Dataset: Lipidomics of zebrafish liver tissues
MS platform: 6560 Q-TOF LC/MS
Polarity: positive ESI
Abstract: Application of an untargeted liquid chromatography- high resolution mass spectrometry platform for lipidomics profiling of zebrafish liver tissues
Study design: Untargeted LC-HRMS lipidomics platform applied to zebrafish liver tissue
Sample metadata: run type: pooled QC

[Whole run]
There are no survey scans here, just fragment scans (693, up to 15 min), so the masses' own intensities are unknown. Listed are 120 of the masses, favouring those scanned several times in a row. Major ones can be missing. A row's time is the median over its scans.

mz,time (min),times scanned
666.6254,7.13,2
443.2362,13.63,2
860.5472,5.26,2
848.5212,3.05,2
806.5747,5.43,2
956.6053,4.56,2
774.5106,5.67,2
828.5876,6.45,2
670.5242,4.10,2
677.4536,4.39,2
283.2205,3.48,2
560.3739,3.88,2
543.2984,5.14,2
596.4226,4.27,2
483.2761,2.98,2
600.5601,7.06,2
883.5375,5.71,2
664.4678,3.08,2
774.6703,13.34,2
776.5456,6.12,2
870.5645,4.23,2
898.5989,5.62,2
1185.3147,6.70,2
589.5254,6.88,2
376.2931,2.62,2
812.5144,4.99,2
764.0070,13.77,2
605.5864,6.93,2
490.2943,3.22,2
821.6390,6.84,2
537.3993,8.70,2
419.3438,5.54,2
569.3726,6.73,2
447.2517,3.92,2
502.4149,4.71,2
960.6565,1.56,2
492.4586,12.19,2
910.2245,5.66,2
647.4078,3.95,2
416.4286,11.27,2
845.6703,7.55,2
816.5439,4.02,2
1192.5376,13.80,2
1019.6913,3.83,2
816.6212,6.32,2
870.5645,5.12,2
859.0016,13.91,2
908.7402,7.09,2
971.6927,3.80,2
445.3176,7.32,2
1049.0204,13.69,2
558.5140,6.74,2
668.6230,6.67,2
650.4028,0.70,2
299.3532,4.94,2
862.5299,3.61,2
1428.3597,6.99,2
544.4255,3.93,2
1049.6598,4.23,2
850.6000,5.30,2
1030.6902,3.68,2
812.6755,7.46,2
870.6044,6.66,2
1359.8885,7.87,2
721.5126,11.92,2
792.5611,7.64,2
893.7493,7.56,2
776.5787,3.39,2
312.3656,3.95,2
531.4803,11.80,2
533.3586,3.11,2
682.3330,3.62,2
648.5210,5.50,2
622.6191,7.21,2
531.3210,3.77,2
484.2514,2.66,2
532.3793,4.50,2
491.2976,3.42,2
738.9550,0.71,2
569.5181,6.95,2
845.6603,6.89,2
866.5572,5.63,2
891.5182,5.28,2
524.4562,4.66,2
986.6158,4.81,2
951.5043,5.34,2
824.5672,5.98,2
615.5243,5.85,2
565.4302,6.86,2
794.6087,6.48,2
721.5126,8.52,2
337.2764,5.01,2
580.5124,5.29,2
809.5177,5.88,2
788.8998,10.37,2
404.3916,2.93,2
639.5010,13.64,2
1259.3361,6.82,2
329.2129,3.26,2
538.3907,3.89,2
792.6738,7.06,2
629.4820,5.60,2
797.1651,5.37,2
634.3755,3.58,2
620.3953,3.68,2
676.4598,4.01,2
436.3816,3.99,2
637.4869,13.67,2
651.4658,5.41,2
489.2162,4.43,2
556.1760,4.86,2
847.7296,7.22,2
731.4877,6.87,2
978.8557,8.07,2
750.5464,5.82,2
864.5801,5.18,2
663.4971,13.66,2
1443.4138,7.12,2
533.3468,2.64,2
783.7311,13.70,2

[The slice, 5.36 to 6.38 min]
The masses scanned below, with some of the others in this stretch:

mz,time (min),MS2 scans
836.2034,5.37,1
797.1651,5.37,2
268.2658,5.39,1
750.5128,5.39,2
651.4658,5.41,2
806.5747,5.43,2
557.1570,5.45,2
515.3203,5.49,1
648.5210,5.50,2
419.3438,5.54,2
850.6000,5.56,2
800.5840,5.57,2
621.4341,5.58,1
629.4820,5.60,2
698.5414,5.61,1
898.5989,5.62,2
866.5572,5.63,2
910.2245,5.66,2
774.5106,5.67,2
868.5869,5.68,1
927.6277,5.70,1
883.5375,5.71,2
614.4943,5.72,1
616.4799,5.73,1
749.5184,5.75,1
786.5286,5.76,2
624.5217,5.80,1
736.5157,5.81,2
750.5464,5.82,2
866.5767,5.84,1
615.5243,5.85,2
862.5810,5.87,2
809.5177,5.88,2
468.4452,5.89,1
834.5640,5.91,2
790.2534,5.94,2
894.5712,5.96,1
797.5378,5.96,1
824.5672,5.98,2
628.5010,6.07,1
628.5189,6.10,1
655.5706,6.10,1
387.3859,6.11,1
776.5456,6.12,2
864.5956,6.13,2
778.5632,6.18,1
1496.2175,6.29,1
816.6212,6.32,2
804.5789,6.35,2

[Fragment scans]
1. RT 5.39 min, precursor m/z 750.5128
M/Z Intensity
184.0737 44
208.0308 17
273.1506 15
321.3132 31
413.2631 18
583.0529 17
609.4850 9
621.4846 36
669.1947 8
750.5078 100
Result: PC 34:6, C42H72NO8P, [M+H]+; phosphatidylcholine by its class-specific fragments.
Fragment ions: m/z 750.5078 C42H73NO8P+ precursor | m/z 413.2631 C19H42O7P+ | m/z 321.3132 C22H41O+ | m/z 273.1506 C20H19N+• | m/z 184.0737 C5H15NO4P+

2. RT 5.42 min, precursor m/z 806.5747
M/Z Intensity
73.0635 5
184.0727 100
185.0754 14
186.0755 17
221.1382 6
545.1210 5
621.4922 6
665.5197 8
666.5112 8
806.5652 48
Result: Level 3: PC 38:6 | C46H80NO8P | [M+H]+.
Fragment ions: m/z 806.5652 C46H81NO8P+ precursor | m/z 666.5112 C42H68NO5+ | m/z 184.0727 C5H15NO4P+

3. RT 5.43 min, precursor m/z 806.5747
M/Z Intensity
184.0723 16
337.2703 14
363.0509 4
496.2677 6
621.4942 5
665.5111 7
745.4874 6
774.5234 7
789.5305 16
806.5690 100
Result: PC 38:6, C46H80NO8P, [M+H]+; phosphatidylcholine by its class-specific fragments.
Fragment ions: m/z 806.5690 C46H81NO8P+ precursor | m/z 774.5234 C45H75O8P+• | m/z 184.0723 C5H15NO4P+

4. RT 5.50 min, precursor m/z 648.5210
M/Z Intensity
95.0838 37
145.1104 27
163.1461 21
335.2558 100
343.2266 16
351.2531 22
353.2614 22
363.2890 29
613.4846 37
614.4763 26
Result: Tentative composition C39H70NO6+. This scan alone may not settle the call.
Fragment ions: m/z 614.4763 C38H64NO5+ | m/z 613.4846 C39H65O5+ loss of H2O + NH3 | m/z 363.2890 C23H39O3+ | m/z 351.2531 C21H35O4+ | m/z 343.2266 C22H31O3+ | m/z 335.2558 C21H35O3+

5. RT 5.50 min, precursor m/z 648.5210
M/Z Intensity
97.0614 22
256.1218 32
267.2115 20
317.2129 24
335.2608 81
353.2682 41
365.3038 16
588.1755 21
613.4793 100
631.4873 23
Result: Tentative composition C39H70NO6+. This scan alone may not settle the call.
Fragment ions: m/z 613.4793 C39H65O5+ loss of H2O + NH3 | m/z 365.3038 C23H41O3+ | m/z 353.2682 C21H37O4+ | m/z 335.2608 C24H33N+• | m/z 267.2115 C20H27+

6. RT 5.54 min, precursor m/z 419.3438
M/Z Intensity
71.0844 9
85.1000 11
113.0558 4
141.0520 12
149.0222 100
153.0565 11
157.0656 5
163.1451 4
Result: By mass alone: 85.1000 C6H13+, 71.0844 C5H11+.

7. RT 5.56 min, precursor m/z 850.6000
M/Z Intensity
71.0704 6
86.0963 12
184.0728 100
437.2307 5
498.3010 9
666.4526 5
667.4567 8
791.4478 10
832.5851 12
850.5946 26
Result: A weak lead: PC 40:6;O, C48H84NO9P, [M+H]+.
Fragment ions: m/z 850.5946 C48H85NO9P+ precursor | m/z 832.5851 C48H83NO8P+ loss of H2O | m/z 184.0728 C5H15NO4P+ | m/z 86.0963 C5H12N+

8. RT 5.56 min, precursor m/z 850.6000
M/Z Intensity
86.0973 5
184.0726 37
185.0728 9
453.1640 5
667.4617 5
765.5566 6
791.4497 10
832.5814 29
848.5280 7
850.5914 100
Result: A weak lead: PC 40:6;O, C48H84NO9P, [M+H]+.
Fragment ions: m/z 850.5914 C48H85NO9P+ precursor | m/z 832.5814 C48H83NO8P+ loss of H2O | m/z 184.0726 C5H15NO4P+ | m/z 86.0973 C5H12N+

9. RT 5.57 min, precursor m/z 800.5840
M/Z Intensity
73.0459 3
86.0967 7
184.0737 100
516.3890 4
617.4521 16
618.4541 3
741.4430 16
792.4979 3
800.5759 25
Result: Ion C44H83NO9P+, likely [M+H]+ of C44H82NO9P; structure open. Class: Glycerophospholipids.
Fragment ions: m/z 800.5759 C44H83NO9P+ precursor | m/z 617.4521 C34H66O7P+ | m/z 184.0737 C5H15NO4P+ | m/z 86.0967 C5H12N+

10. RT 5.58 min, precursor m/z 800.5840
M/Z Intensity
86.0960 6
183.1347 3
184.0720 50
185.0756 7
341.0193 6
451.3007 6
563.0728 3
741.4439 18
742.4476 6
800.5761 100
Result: A weak lead: PC 36:3;O, C44H82NO9P, [M+H]+.
Fragment ions: m/z 800.5761 C44H83NO9P+ precursor | m/z 184.0720 C5H15NO4P+ | m/z 86.0960 C5H12N+

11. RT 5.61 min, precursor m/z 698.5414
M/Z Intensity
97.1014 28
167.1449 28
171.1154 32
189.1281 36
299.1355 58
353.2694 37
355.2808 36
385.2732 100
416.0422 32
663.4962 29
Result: Precursor loses H2O + NH3 to 663.4962. By mass alone: 97.1014 C7H13+.

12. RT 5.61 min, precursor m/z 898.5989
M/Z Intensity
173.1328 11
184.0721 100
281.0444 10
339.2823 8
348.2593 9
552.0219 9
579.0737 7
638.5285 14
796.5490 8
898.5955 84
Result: A weak lead: PC 44:10;O, C52H84NO9P, [M+H]+. This scan alone may not settle the call.
Fragment ions: m/z 898.5955 C52H85NO9P+ precursor | m/z 281.0444 C16H9O5+ | m/z 184.0721 C5H15NO4P+ | m/z 173.1328 C13H17+

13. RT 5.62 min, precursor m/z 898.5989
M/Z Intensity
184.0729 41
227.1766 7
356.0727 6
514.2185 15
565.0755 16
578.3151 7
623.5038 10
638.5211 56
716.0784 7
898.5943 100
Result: Tentative composition C52H85NO9P+. This scan alone may not settle the call.

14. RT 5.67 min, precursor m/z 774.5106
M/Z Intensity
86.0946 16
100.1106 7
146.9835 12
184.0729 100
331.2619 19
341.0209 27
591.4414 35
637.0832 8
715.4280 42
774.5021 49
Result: The ion is C42H74NNaO8P+. Class: Glycerophospholipids.
Fragment ions: m/z 774.5021 C42H74NNaO8P+ precursor | m/z 715.4280 C39H65NaO8P+ loss of C3H9N | m/z 146.9835 C4H4O4P+

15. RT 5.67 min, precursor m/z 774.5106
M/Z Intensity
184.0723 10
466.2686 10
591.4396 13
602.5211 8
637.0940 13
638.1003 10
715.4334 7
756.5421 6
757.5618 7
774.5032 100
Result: Ion C42H74NNaO8P+, likely [M+Na]+ of C42H74NO8P; structure open. Class: Glycerophospholipids.
Fragment ions: m/z 774.5032 C42H74NNaO8P+ precursor | m/z 715.4334 C39H65NaO8P+ loss of C3H9N

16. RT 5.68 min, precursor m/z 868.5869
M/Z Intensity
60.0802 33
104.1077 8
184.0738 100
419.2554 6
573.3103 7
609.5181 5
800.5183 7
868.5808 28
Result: Level 4: C51H83NO8P+.
Fragment ions: m/z 868.5808 C51H83NO8P+ precursor | m/z 800.5183 C46H75NO8P+ loss of C5H8 | m/z 184.0738 C5H15NO4P+ | m/z 104.1077 C5H14NO+ | m/z 60.0802 C3H10N+

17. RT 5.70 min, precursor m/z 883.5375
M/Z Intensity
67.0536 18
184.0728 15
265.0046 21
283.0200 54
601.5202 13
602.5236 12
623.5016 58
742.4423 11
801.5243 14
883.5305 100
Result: Lipid PI 36:3 (C45H81O13P, [M+Na]+); chains and positions are not fixed.
Fragment ions: m/z 883.5305 C45H81NaO13P+ precursor | m/z 601.5202 C39H69O4+ | m/z 67.0536 C5H7+

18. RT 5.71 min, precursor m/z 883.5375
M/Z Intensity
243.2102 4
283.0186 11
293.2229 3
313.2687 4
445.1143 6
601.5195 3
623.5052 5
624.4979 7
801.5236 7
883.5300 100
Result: Ion C45H81NaO13P+, likely [M+Na]+ of C45H81O13P; structure open.
Fragment ions: m/z 883.5300 C45H81NaO13P+ precursor | m/z 283.0186 C6H13NaO9P+ | m/z 243.2102 C18H27+

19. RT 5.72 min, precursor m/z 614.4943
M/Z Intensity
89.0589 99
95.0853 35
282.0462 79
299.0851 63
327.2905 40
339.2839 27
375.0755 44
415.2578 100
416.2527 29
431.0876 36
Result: By mass alone: 95.0853 C7H11+, 89.0589 C4H9O2+. Often a marker: 89.0589 (polyethylene glycol unit); isomers are possible.

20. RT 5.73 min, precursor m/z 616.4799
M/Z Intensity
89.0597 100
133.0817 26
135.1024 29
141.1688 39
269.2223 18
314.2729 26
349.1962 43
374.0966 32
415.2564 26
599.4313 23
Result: By mass alone: 135.1024 C6H15O3+, 89.0597 C4H9O2+. Often a marker: 89.0597 (polyethylene glycol unit); isomers are possible.

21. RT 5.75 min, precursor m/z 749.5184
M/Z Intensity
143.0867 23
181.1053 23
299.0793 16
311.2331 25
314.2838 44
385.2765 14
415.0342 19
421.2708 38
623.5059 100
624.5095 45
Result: Ion C43H74O8P+, likely [M+H]+ of C43H73O8P; structure open.
Fragment ions: m/z 623.5059 C41H67O4+ | m/z 421.2708 C21H42O6P+ | m/z 311.2331 C15H36O4P+
Chance of each structure for C43H73O8P [M+H]+: 0.14 CCC=CCC=CCC=CCC=CCCCCCCCCC(=O)OC(COC(=O)CCCCCCCC=CCC=CCCC)COP(=O)(O)OCC | 0.10 CCC=CCC=CCC=CCC=CCCCCCCC(=O)OC(COC(=O)CCCCCCCC=CCC=CCCCCC)COP(=O)(O)OCC | 0.09 CCC=CCC=CCC=CCCCCCCCCCC(=O)OC(COC(=O)CCCCCCCC=CCC=CCC=CCC)COP(=O)(O)OCC | 0.08 CCC=CCC=CCC=CCC=CCC=CCC=CCCC(=O)OC(COC(=O)CCCCCCCCCCCCCCC)COP(=O)(O)OCC | 0.07 CCC=CCC=CCC=CCC=CCCCCC(=O)OC(COC(=O)CCCCCCCCCC=CCC=CCCCCC)COP(=O)(O)OCC | 0.52 something else

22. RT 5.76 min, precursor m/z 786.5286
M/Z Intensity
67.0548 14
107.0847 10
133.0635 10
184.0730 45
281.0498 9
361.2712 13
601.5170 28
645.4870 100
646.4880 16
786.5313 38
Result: By mass alone: 107.0847 C8H11+, 67.0548 C5H7+.

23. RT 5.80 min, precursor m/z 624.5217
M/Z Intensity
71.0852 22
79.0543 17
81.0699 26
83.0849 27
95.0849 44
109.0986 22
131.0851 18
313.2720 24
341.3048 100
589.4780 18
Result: Precursor loses H2O + NH3 to 589.4780. By mass alone: 131.0851 C10H11+, 95.0849 C7H11+, 83.0849 C6H11+, 81.0699 C6H9+, 79.0543 C6H7+, 71.0852 C5H11+.

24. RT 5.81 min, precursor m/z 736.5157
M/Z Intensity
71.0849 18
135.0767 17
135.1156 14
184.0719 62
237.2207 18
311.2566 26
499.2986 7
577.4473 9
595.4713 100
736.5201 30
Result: Ion C38H75NO10P+, likely [M+H]+ of C38H74NO10P; structure open. Class: Glycerophospholipids. This scan alone may not settle the call.
Fragment ions: m/z 736.5201 C38H75NO10P+ precursor | m/z 595.4713 C32H68O7P+ | m/z 577.4473 C35H61O6+ | m/z 311.2566 C19H35O3+ | m/z 237.2207 C16H29O+ | m/z 184.0719 C5H15NO4P+ | m/z 135.1156 C10H15+ | m/z 71.0849 C5H11+

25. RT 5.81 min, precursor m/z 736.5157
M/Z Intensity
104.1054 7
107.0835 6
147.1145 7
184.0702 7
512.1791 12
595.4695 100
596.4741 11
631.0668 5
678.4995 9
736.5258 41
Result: Tentative composition C38H75NO10P+.
Fragment ions: m/z 595.4695 C32H68O7P+

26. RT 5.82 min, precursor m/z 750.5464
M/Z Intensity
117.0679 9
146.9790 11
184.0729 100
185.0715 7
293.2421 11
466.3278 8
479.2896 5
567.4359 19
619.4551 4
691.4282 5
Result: Ion C43H77NO7P+, likely [M+H]+ of C43H76NO7P; structure open. Class: Glycerophospholipids.
Fragment ions: m/z 567.4359 C30H64O7P+ | m/z 479.2896 C27H44O5P+ | m/z 466.3278 C23H49NO6P+ | m/z 184.0729 C5H15NO4P+

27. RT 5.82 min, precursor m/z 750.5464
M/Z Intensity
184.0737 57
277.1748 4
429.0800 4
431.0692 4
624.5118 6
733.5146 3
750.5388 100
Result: Tentative composition C43H77NO7P+.
Fragment ions: m/z 750.5388 C43H77NO7P+ precursor | m/z 733.5146 C43H74O7P+ loss of NH3 | m/z 624.5118 C37H71NO4P+ | m/z 184.0737 C5H15NO4P+

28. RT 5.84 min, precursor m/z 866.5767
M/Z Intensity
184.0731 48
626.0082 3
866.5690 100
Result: Level 4: C51H81NO8P+.
Fragment ions: m/z 866.5690 C51H81NO8P+ precursor | m/z 184.0731 C5H15NO4P+

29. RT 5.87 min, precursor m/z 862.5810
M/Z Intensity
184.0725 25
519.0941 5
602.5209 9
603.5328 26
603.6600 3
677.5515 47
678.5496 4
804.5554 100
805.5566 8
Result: A weak lead: PC 40:9;O, C48H78NO9P, [M+NH4]+. The selected precursor is its M+1 isotope peak.

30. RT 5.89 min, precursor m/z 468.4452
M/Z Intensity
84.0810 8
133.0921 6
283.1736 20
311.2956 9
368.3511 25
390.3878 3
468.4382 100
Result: Tentative composition C29H58NO3+.
Fragment ions: m/z 468.4382 C29H58NO3+ precursor | m/z 368.3511 C23H46NO2+ | m/z 311.2956 C20H39O2+ | m/z 84.0810 C5H10N+
Chance of each structure for C29H57NO3 [M+H]+: 0.16 CCCCCCCCCCCCCCCCCC(=O)OCCN1C(C)(C)CC(O)CC1(C)C | 0.03 CCCCCCCCCCCCCCCCCCOC(=O)CN1C(C)(C)CC(O)CC1(C)C | 0.81 something else

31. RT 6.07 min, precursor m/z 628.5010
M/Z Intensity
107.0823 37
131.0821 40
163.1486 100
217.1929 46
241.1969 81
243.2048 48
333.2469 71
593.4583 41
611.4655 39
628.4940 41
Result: Precursor loses H2O + NH3 to 593.4583. By mass alone: 163.1486 C12H19+.

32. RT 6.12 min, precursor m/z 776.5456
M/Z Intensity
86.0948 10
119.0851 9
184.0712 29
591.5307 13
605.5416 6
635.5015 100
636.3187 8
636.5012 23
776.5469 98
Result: Tentative composition C41H79NO10P+. This scan alone may not settle the call.
Fragment ions: m/z 776.5469 C41H79NO10P+ precursor | m/z 635.5015 C35H72O7P+ | m/z 591.5307 C38H71O4+ | m/z 119.0851 C9H11+

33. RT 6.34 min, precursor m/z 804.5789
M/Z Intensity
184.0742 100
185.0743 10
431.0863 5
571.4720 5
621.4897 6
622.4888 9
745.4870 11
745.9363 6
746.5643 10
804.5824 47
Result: A weak lead: PS 37:1, C43H82NO10P, [M+H]+. This scan alone may not settle the call.
Fragment ions: m/z 804.5824 C43H83NO10P+ precursor | m/z 746.5643 C41H81NO8P+ loss of C2H2O2 | m/z 184.0742 C5H15NO4P+

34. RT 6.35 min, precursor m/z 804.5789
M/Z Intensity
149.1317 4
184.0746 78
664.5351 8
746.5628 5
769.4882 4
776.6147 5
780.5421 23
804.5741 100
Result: A weak lead: PS 37:1, C43H82NO10P, [M+H]+.
Fragment ions: m/z 804.5741 C43H83NO10P+ precursor | m/z 184.0746 C12H10NO+ | m/z 149.1317 C11H17+

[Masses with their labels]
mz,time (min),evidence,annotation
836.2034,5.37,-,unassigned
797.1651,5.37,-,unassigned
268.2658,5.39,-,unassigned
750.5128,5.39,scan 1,"PC 34:6, C42H72NO8P [M+H]+"
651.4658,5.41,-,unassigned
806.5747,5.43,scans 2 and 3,"PC 38:6, C46H80NO8P [M+H]+"
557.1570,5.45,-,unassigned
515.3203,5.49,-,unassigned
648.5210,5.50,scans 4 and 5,tentatively C39H70NO6+
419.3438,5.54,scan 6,unassigned
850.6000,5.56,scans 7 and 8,"tentatively PC 40:6;O, C48H84NO9P [M+H]+"
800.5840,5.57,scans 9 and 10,"tentatively PC 36:3;O, C44H82NO9P [M+H]+"
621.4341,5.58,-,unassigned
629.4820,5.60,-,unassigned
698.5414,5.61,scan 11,unassigned
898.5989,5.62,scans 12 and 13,"tentatively PC 44:10;O, C52H84NO9P [M+H]+"
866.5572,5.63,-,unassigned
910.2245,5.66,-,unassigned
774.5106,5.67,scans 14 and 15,probably C42H74NO8P [M+Na]+
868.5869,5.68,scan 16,C51H83NO8P+
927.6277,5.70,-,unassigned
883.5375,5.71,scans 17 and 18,"PI 36:3, C45H81O13P [M+Na]+"
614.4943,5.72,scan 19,unassigned
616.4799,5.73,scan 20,unassigned
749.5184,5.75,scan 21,probably C43H73O8P [M+H]+
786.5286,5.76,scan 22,unassigned
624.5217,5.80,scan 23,unassigned
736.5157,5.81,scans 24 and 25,probably C38H74NO10P [M+H]+
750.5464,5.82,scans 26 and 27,probably C43H76NO7P [M+H]+
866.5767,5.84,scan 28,C51H81NO8P+
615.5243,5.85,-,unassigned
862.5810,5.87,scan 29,perhaps an isotope peak of C48H82N2O9P+
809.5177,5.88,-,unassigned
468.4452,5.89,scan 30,tentatively C29H58NO3+
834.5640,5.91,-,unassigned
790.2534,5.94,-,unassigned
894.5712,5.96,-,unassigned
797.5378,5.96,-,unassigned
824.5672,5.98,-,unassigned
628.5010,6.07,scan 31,unassigned
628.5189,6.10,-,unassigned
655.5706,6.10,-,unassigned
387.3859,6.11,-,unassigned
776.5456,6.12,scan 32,tentatively C41H79NO10P+
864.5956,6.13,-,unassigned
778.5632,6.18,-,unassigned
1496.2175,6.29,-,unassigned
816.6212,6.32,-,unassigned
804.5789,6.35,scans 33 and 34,"tentatively PS 37:1, C43H82NO10P [M+H]+"